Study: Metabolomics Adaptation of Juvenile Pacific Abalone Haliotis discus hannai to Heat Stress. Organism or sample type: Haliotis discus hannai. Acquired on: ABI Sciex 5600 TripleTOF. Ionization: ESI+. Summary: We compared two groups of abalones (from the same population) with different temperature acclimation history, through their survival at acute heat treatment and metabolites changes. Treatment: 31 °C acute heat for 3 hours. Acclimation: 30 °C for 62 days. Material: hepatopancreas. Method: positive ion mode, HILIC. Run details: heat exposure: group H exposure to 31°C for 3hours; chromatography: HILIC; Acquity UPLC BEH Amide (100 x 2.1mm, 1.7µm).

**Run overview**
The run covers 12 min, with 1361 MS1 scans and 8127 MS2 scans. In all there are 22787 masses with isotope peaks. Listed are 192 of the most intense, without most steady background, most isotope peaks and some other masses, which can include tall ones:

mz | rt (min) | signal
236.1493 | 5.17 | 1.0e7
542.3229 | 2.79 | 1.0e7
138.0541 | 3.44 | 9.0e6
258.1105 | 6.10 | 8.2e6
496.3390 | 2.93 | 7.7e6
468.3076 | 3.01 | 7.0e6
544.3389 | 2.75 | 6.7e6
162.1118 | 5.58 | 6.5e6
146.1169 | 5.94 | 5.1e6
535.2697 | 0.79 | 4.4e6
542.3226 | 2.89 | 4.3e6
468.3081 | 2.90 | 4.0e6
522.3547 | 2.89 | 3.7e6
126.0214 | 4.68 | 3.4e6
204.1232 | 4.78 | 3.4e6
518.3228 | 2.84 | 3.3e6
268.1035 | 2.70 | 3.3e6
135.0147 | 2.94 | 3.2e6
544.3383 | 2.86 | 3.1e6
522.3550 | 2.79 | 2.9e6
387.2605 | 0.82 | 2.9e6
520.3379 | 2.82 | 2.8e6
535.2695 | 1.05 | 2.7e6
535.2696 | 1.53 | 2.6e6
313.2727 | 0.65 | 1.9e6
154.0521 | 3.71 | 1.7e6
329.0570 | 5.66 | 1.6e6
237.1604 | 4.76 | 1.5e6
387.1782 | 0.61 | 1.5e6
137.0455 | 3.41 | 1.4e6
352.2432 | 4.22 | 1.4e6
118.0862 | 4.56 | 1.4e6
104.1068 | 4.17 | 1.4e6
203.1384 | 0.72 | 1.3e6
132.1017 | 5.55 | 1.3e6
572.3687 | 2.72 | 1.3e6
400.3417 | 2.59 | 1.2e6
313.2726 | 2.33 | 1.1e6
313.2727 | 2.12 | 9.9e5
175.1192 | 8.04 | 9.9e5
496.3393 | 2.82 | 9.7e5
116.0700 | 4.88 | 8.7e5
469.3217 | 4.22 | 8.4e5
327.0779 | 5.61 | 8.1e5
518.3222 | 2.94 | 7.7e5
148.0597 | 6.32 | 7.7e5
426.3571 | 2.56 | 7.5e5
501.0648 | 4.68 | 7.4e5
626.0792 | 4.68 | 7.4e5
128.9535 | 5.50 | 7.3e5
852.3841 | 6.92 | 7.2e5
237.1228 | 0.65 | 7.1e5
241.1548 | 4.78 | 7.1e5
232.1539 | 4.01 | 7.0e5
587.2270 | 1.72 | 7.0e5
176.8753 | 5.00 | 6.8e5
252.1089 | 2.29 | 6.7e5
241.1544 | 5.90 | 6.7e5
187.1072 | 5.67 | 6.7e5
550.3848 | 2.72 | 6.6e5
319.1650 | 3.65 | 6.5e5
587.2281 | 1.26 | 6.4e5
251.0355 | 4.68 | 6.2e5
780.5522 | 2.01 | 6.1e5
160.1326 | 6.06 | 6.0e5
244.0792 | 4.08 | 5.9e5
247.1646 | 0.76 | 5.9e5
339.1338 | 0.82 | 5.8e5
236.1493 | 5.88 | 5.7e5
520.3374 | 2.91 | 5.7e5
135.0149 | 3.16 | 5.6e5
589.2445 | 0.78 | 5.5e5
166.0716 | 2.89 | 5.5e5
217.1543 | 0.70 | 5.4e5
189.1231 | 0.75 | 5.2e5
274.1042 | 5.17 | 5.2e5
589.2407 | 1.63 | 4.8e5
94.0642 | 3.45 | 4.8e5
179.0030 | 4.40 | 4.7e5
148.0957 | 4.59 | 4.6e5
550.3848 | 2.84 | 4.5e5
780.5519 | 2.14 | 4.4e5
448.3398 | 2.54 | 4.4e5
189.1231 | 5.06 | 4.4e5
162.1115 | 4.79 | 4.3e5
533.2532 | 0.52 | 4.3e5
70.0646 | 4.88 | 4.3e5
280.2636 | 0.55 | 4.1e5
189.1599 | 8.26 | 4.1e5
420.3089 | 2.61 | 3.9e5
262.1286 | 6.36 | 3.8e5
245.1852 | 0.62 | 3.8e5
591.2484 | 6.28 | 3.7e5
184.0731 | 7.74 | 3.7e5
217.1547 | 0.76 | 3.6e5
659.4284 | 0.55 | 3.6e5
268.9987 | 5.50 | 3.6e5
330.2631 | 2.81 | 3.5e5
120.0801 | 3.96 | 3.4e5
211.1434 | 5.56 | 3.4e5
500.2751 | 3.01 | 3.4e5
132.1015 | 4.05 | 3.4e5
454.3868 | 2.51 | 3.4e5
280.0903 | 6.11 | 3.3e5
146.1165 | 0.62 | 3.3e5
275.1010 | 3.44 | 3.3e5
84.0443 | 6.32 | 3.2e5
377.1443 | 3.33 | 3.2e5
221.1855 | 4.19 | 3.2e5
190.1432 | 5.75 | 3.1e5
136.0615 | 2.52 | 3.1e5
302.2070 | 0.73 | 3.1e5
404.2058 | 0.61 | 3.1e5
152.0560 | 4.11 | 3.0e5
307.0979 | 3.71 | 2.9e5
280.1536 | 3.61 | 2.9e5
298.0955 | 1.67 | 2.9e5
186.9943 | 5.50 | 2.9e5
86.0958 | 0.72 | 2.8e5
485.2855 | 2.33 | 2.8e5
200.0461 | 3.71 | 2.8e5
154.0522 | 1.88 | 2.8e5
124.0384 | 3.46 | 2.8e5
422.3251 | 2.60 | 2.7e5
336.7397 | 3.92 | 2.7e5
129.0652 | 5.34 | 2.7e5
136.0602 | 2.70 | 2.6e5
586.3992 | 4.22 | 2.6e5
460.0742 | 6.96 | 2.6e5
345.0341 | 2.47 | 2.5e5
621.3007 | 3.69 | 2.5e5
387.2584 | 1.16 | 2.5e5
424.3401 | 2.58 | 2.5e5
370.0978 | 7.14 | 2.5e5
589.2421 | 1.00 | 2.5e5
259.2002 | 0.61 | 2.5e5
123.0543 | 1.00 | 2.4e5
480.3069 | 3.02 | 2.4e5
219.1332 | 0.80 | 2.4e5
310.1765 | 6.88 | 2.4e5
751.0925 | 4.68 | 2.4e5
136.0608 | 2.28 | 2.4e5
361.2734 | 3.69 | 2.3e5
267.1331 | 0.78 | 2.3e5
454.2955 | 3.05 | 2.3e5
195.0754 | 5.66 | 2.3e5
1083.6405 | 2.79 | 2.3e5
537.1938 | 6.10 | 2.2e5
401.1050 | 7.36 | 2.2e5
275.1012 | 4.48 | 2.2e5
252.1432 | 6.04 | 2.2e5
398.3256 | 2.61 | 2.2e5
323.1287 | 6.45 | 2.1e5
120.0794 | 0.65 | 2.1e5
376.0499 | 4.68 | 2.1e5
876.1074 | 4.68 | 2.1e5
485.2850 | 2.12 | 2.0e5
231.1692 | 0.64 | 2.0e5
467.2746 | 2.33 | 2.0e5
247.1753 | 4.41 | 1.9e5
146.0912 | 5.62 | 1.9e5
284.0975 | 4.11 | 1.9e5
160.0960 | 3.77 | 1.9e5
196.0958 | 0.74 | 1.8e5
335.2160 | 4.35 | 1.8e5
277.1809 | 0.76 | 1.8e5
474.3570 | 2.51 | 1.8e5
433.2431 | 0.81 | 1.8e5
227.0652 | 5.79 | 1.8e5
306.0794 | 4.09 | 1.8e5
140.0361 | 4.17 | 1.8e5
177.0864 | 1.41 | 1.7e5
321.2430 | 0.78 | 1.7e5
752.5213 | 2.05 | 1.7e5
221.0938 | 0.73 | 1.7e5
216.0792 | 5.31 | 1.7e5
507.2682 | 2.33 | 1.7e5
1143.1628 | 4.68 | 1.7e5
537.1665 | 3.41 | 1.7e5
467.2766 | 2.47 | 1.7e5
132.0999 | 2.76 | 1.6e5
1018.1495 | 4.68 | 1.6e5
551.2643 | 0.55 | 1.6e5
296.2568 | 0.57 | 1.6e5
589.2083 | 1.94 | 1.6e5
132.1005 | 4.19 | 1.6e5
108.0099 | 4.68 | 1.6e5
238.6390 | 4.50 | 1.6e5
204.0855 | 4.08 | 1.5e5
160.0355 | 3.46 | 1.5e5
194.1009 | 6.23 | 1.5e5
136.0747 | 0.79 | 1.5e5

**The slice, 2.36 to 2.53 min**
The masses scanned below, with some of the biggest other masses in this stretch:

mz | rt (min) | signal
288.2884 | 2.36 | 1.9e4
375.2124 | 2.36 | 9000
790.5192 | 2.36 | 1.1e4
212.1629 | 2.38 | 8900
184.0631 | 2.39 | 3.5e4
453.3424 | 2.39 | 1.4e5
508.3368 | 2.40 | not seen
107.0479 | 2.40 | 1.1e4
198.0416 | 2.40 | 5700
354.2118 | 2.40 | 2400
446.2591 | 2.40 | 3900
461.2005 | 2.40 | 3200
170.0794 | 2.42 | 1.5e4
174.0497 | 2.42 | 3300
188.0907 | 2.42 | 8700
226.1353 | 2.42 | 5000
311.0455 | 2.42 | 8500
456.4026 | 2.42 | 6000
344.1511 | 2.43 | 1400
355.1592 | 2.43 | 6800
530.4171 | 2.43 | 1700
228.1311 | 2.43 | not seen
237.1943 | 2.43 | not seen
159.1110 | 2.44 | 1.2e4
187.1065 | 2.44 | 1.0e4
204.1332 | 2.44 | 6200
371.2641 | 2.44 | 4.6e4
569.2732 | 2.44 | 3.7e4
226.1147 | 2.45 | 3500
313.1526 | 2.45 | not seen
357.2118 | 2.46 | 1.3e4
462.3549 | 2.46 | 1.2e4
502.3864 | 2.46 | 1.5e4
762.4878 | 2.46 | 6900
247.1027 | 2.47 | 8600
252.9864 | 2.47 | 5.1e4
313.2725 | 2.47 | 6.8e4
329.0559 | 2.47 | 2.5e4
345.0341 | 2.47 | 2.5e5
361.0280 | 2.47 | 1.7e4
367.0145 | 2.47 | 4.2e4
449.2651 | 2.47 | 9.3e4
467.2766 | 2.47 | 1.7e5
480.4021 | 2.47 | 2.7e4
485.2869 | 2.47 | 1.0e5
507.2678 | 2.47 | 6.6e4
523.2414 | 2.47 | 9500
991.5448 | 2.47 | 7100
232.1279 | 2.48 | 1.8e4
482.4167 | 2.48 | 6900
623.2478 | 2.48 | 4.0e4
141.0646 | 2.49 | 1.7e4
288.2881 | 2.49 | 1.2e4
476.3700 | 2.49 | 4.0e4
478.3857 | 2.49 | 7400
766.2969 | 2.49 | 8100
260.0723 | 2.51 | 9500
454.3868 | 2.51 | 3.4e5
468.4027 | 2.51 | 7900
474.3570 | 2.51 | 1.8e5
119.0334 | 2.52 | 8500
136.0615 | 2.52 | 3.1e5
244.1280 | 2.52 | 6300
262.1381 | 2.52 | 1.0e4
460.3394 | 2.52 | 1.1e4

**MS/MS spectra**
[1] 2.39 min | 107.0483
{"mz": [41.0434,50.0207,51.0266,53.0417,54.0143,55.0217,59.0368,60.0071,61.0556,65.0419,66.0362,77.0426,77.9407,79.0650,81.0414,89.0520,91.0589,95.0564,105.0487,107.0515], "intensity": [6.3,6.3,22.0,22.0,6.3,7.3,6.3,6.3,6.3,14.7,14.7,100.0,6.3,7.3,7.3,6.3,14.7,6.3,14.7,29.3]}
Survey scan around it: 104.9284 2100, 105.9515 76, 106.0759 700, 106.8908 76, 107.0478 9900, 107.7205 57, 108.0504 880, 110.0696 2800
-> Ion formula probably C7H7O+. This spectrum alone may not be enough to confirm it. Some main peaks are unassigned, so the spectrum may be mixed.

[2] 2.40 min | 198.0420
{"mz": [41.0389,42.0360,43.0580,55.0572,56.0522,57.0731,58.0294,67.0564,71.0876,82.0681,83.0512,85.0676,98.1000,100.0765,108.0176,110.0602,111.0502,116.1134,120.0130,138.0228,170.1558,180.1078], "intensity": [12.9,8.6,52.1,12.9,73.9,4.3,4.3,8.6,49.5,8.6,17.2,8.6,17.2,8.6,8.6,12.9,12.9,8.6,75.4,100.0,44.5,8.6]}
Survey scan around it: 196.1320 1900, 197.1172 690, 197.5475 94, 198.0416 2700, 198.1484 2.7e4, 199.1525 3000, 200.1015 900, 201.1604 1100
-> Mass differences fit C2H4O2 to 138.0228. Low-mass fragments fit 83.0512 C5H7O+, 41.0389 C3H5+. The spectrum may be mixed.

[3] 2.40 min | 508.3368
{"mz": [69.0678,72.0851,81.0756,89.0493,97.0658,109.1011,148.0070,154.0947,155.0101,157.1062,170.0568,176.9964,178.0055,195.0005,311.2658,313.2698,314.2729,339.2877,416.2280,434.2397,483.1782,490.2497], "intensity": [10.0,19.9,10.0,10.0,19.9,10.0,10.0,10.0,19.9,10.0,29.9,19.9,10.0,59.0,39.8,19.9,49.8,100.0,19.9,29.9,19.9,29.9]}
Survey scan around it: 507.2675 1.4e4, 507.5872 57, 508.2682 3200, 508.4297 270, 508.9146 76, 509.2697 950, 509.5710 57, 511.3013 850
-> Ion formula probably C25H51NO7P+.

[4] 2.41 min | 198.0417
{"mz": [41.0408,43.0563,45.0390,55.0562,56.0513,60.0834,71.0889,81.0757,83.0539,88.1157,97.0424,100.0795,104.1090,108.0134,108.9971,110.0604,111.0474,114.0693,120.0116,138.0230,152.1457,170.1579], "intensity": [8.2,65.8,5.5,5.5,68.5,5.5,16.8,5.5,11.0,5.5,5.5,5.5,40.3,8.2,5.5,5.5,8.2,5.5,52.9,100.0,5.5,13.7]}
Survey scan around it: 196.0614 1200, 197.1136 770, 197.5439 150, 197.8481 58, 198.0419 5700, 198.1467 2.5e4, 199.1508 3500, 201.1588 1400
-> Mass differences fit C2H4O2 to 138.0230. Low-mass fragments fit 56.0513 C3H6N+, 55.0562 C4H7+. The spectrum may be mixed.

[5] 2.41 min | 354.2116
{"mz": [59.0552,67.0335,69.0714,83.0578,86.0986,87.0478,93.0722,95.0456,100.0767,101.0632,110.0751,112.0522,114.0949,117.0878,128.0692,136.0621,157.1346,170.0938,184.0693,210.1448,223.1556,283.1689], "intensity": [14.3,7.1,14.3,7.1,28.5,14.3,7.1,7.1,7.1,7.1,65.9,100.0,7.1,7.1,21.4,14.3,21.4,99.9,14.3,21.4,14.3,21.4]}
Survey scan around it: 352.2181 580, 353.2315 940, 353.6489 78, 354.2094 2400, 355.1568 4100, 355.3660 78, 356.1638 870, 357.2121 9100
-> Low-mass fragments fit 93.0722 C7H9+, 86.0986 C5H12N+, 69.0714 C5H9+. Commonly read as 86.0986 (leucine or isoleucine immonium), though other structures fit.

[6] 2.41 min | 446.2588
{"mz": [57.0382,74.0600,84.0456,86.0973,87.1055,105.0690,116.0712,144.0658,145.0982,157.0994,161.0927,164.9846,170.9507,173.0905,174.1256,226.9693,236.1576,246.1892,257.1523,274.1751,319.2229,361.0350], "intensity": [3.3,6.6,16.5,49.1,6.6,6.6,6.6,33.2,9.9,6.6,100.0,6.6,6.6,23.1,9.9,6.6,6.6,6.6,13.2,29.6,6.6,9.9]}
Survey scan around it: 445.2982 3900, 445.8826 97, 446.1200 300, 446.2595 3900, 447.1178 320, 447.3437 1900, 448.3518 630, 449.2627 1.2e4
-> Low-mass fragments fit 116.0712 C5H10NO2+, 86.0973 C5H12N+, 84.0456 C4H6NO+, 74.0600 C3H8NO+. Commonly read as 86.0973 (leucine or isoleucine immonium), 84.0456 (glutamate or glutamine fragment), though other structures fit.

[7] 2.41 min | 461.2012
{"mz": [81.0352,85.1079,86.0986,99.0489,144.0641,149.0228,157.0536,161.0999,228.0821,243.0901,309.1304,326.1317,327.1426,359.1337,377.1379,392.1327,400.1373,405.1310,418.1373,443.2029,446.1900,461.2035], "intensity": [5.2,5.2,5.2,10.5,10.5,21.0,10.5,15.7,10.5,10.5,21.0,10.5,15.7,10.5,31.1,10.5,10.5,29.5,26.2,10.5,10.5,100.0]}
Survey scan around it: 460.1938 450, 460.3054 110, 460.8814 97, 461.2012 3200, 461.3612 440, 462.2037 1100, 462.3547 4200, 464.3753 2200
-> Low-mass fragments fit 86.0986 C5H12N+, 81.0352 C5H5O+. Commonly read as 86.0986 (leucine or isoleucine immonium), though other structures fit.

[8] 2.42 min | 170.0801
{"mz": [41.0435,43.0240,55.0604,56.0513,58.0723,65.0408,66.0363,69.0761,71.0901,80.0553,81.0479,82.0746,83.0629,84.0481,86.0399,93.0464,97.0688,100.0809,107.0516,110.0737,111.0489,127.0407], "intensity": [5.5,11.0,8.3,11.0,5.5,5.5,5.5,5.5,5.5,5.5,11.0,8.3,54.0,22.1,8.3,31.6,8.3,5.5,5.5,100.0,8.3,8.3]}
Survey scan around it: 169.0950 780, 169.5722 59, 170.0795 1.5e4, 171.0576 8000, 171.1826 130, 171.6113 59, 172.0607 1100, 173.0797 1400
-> Ion formula probably C8H12NO3+. Some main peaks are unassigned, so the spectrum may be mixed.

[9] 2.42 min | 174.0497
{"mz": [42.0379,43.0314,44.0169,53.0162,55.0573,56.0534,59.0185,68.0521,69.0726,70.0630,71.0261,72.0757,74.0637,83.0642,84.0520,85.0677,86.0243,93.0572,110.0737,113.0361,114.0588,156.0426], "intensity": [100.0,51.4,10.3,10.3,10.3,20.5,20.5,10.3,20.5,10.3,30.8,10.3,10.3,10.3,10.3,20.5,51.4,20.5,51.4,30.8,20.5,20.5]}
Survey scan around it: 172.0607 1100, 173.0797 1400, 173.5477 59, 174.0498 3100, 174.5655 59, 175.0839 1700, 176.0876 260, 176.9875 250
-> Low-mass fragments fit 86.0243 C3H4NO2+.

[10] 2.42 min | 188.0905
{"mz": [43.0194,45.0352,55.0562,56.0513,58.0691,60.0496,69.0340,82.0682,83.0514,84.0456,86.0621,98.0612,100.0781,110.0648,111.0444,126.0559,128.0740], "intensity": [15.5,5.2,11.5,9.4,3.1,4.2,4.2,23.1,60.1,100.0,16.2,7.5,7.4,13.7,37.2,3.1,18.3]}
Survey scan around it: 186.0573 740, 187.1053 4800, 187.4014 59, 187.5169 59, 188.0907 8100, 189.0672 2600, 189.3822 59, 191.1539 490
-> Ion formula C8H14NO4+; adduct and structure open.
Peak formulas, by exact mass: 43.0194 = C2H3O+; 45.0352 = C2H5O+; 55.0562 = C4H7+; 56.0513 = C3H6N+; 69.0340 = C4H5O+; 83.0514 = C5H7O+; 84.0456 = C4H6NO+; 86.0621 = C4H8NO+; 98.0612 = C5H8NO+ (C3H6O3 lost); 111.0444 = C6H7O2+ (C2H7NO2 lost)

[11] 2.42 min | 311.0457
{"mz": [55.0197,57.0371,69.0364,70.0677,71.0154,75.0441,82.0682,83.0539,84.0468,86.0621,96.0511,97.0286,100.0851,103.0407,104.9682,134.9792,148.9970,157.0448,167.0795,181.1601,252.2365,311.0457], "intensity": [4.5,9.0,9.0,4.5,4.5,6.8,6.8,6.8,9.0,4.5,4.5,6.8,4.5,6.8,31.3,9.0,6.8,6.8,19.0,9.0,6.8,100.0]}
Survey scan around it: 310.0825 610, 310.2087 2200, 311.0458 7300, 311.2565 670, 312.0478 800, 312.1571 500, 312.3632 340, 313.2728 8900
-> Mass differences fit C6H10O5 to 148.9970. Low-mass fragments fit 86.0621 C4H8NO+, 75.0441 C3H7O2+, 55.0197 C3H3O+.

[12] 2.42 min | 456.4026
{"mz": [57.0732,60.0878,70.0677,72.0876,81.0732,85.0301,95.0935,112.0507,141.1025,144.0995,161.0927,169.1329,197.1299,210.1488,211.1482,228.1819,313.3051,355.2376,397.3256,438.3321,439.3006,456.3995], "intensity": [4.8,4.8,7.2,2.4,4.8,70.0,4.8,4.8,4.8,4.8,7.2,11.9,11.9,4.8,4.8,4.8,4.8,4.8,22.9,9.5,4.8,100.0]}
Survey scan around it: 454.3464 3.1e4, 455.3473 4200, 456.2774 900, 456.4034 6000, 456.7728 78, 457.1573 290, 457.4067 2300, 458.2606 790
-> Low-mass fragments fit 85.0301 C4H5O2+. Tentative formulas, best first: C27H54NO4+, score 0.22.

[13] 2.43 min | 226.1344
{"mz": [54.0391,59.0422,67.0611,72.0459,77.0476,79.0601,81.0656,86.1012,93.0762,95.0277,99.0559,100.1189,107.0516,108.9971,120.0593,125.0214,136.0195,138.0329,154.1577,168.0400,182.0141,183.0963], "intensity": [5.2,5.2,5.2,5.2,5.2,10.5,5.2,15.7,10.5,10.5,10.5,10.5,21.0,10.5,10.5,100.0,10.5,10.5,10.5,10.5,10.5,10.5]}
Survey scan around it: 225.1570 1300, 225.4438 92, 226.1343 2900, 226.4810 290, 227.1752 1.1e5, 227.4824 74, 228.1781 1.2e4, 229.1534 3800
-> Not annotated.

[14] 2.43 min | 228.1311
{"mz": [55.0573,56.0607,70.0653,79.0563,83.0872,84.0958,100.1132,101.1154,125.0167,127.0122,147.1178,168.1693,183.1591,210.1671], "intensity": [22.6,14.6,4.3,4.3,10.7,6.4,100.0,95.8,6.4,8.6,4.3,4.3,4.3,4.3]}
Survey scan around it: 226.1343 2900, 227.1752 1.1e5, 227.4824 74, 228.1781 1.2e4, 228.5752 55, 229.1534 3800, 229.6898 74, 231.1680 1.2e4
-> Low-mass fragments fit 100.1132 C6H14N+.

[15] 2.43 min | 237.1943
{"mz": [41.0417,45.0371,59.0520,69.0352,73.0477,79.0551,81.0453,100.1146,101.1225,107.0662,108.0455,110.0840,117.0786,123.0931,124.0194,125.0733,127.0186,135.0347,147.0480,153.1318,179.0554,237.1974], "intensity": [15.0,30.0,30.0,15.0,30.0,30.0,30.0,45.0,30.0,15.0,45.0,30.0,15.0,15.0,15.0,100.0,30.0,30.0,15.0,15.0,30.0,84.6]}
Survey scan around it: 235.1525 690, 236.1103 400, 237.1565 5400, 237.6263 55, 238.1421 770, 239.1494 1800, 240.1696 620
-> Unassigned.

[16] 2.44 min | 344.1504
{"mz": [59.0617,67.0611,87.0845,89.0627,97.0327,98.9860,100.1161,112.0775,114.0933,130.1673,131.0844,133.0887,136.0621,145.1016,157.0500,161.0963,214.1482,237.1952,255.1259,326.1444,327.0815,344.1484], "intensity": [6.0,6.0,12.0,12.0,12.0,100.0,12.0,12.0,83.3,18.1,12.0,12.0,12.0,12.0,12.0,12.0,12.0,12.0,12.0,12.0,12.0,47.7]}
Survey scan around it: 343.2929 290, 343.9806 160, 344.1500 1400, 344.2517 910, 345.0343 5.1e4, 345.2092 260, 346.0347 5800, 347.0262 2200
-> Mass differences fit H2O to 326.1444. Low-mass fragments fit 114.0933 C6H12NO+, 59.0617 C2H7N2+.

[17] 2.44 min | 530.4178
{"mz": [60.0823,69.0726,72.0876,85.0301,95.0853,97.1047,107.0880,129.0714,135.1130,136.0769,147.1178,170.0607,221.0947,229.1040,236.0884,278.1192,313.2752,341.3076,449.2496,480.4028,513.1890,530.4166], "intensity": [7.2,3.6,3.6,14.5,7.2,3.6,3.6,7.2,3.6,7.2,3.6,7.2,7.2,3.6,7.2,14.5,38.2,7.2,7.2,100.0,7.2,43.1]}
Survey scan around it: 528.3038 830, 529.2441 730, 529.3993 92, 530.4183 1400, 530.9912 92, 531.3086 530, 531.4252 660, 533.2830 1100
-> Tentative formulas, best first: C33H56NO4+, score 0.65. If C33H56NO4+: fragment formulas: 341.3076 C21H41O3+, 313.2752 C19H37O3+, 170.0607 C11H8NO+, 129.0714 C10H9+, 95.0853 C7H11+, 85.0301 C4H5O2+.

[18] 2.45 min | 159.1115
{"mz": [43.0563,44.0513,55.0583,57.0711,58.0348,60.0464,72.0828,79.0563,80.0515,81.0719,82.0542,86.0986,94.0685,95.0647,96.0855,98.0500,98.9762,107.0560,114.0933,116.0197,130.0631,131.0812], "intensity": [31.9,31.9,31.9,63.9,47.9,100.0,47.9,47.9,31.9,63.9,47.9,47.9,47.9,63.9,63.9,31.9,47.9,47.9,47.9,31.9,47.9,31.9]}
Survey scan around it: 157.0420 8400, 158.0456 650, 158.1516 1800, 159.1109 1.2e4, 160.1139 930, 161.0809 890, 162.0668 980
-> Mass differences fit C2H4 to 131.0812. Low-mass fragments fit 131.0812 C5H11N2O2+, 86.0986 C5H12N+. Commonly read as 86.0986 (leucine or isoleucine immonium), though other structures fit.

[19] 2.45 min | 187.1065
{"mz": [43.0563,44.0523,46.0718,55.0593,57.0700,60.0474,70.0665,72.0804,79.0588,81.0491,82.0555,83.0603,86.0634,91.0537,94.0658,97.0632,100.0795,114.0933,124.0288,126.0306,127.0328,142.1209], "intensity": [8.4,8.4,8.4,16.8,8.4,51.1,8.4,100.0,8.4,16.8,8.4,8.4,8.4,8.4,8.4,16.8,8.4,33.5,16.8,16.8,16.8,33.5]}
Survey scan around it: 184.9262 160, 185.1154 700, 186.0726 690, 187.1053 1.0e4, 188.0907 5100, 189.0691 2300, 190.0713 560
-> Ion formula C8H15N2O3+; adduct and structure open. Another ion of the same compound would help confirm this. Some main peaks are unassigned, so the spectrum may be mixed.

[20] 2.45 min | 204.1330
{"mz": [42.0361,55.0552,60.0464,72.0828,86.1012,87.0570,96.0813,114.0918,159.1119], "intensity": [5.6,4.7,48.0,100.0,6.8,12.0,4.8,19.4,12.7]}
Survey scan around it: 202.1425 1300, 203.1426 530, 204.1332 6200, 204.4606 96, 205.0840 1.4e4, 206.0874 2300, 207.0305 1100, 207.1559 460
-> Ion C8H18N3O3+, likely [M+H]+ of C8H17N3O3; structure open. Likely class: Carboxylic acids and derivatives.
Peak formulas, by exact mass: 55.0552 = C4H7+; 60.0464 = C2H6NO+; 72.0828 = C4H10N+; 87.0570 = C3H7N2O+; 96.0813 = C6H10N+; 114.0918 = C6H12NO+ (C2H6N2O2 lost)
Ranked candidates for C8H17N3O3 [M+H]+: 0.24 CC(C)C(NC(=O)C(N)CO)C(N)=O (in silico); 0.76 not listed

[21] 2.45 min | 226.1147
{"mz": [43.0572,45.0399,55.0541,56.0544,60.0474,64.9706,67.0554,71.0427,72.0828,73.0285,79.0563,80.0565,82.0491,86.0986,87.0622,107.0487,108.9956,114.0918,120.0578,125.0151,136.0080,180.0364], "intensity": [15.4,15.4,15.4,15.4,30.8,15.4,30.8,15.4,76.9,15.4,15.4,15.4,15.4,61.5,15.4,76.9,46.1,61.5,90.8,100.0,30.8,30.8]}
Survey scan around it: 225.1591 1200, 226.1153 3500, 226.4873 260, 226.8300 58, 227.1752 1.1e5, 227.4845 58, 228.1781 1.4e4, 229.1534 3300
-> Ion formula C8H17N3NaO3+; adduct and structure open. Another ion of the same compound would help confirm this.

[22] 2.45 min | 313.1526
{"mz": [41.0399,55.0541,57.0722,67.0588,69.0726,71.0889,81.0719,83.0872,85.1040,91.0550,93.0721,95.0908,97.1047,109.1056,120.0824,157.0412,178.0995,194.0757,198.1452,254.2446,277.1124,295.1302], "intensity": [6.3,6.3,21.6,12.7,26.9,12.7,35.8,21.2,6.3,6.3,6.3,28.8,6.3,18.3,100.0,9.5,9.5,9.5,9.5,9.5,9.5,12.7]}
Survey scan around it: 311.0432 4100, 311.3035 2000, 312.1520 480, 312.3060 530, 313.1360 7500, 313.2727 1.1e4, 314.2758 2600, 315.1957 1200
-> Low-mass fragments fit 120.0824 C8H10N+, 93.0721 C7H9+, 91.0550 C7H7+, 83.0872 C6H11+, 81.0719 C6H9+, 55.0541 C4H7+, 41.0399 C3H5+. Commonly read as 120.0824 (phenylalanine immonium), though other structures fit. Tentative formulas, best first: C18H21N2O3+, score 0.40.

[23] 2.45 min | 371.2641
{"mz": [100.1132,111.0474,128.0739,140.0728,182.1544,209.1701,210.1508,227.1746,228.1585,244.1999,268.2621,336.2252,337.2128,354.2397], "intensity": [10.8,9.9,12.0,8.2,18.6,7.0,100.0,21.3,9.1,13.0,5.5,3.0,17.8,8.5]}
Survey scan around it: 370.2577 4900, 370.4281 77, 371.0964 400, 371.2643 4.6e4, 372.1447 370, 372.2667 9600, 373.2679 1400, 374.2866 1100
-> [M+H]+ of C18H34N4O4; a weak lead is N'-[6-[(6-amino-6-oxohexanoyl)amino]hexyl]hexanediamide, NC(=O)CCCCC(=O)NCCCCCCNC(=O)CCCCC(N)=O or something close to it.
Peak formulas, by exact mass: 100.1132 = C6H14N+; 140.0728 = C7H10NO2+; 182.1544 = C11H20NO+; 210.1508 = C12H20NO2+; 354.2397 = C18H32N3O4+ (NH3 lost)
Ranked candidates for C18H34N4O4 [M+H]+: 0.44 N'-[6-[(6-amino-6-oxohexanoyl)amino]hexyl]hexanediamide, NC(=O)CCCCC(=O)NCCCCCCNC(=O)CCCCC(N)=O; 0.56 not listed

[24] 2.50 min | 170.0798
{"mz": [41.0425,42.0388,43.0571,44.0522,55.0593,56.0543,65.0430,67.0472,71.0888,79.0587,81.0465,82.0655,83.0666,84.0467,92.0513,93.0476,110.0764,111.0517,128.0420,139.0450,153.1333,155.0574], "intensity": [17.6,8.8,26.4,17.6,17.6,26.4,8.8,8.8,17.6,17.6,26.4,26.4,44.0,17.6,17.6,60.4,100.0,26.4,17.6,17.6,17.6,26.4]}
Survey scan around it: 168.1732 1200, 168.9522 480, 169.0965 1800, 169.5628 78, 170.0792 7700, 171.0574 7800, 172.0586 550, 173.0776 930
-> Ion formula probably C8H12NO3+. A better scan would help confirm this. Some main peaks are unassigned, so the spectrum may be mixed.

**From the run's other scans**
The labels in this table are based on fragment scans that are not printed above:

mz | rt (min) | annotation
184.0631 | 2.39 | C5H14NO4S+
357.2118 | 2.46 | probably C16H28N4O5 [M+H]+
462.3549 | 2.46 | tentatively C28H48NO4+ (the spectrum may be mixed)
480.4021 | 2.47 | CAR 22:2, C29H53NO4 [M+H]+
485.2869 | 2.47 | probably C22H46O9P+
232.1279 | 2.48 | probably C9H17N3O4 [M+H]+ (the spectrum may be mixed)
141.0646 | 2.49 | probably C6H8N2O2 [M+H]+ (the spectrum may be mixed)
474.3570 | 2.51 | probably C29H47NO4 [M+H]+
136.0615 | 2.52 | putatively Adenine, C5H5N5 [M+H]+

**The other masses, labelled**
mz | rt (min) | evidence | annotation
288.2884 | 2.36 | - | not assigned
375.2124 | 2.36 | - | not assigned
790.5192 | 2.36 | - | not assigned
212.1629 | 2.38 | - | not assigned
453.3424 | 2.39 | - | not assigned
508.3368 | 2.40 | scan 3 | tentatively C25H51NO7P+ (not in the survey scan, so doubtful)
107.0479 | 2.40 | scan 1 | tentatively C7H7O+ (the spectrum may be mixed)
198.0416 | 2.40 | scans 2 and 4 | not assigned
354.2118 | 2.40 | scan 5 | not assigned
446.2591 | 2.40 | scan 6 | not assigned
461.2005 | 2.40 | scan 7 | not assigned
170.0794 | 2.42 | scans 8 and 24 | tentatively C8H12NO3+ (the spectrum may be mixed)
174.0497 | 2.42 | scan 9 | not assigned
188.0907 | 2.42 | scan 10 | C8H14NO4+
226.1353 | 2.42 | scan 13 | not assigned
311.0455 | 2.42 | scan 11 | not assigned
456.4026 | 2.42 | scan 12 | not assigned
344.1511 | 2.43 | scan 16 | not assigned
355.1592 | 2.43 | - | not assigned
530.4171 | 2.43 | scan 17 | not assigned
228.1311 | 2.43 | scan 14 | not assigned
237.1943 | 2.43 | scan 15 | not assigned
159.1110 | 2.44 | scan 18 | not assigned
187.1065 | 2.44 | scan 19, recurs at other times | probably C8H15N2O3+ (the spectrum may be mixed) (perhaps background, or a peak's tail)
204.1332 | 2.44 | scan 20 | probably C8H17N3O3 [M+H]+
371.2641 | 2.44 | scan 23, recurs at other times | tentatively N'-[6-[(6-amino-6-oxohexanoyl)amino]hexyl]hexanediamide or an isomer, C18H34N4O4 [M+H]+, usually a lab contaminant (perhaps background, or a peak's tail)
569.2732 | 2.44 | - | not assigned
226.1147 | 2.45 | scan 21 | probably C8H17N3NaO3+
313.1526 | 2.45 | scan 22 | not assigned
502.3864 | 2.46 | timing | probably [M+Na]+ of the molecule that gives 480.4021 (CAR 22:2)
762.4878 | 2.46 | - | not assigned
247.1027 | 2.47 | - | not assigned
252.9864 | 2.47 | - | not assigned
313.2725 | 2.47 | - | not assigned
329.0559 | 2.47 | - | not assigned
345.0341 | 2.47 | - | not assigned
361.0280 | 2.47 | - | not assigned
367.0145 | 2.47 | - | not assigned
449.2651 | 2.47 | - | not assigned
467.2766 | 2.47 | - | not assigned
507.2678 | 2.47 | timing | probably [M+Na]+ of the molecule that gives 485.2869 (C22H45O9P)
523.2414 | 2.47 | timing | probably [M+K]+ of the molecule that gives 485.2869 (C22H45O9P)
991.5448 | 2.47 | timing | probably [2M+Na]+ of the molecule that gives 485.2869 (C22H45O9P)
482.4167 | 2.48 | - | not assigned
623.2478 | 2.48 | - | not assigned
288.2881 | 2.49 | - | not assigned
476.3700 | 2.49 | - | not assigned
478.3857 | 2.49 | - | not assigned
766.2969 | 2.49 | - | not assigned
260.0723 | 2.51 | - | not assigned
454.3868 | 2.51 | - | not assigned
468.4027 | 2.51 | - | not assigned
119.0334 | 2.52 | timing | probably [M+H-NH3]+ of the molecule that gives 136.0615 (putatively Adenine)
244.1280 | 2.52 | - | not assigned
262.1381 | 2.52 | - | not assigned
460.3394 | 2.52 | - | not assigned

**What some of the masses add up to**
- At 2.47 min, 2 masses probably come from one molecule, CAR 22:2 (C29H53NO4): 480.4021 [M+H]+ and 502.3864 [M+Na]+.
- At 2.47 min, 4 masses probably come from one molecule, C22H45O9P: 485.2869 [M+H]+, 507.2678 [M+Na]+, 523.2414 [M+K]+ and 991.5448 [2M+Na]+.
- At 2.52 min, 2 masses probably come from one molecule, putatively Adenine (C5H5N5): 136.0615 [M+H]+ and 119.0334 [M+H-NH3]+.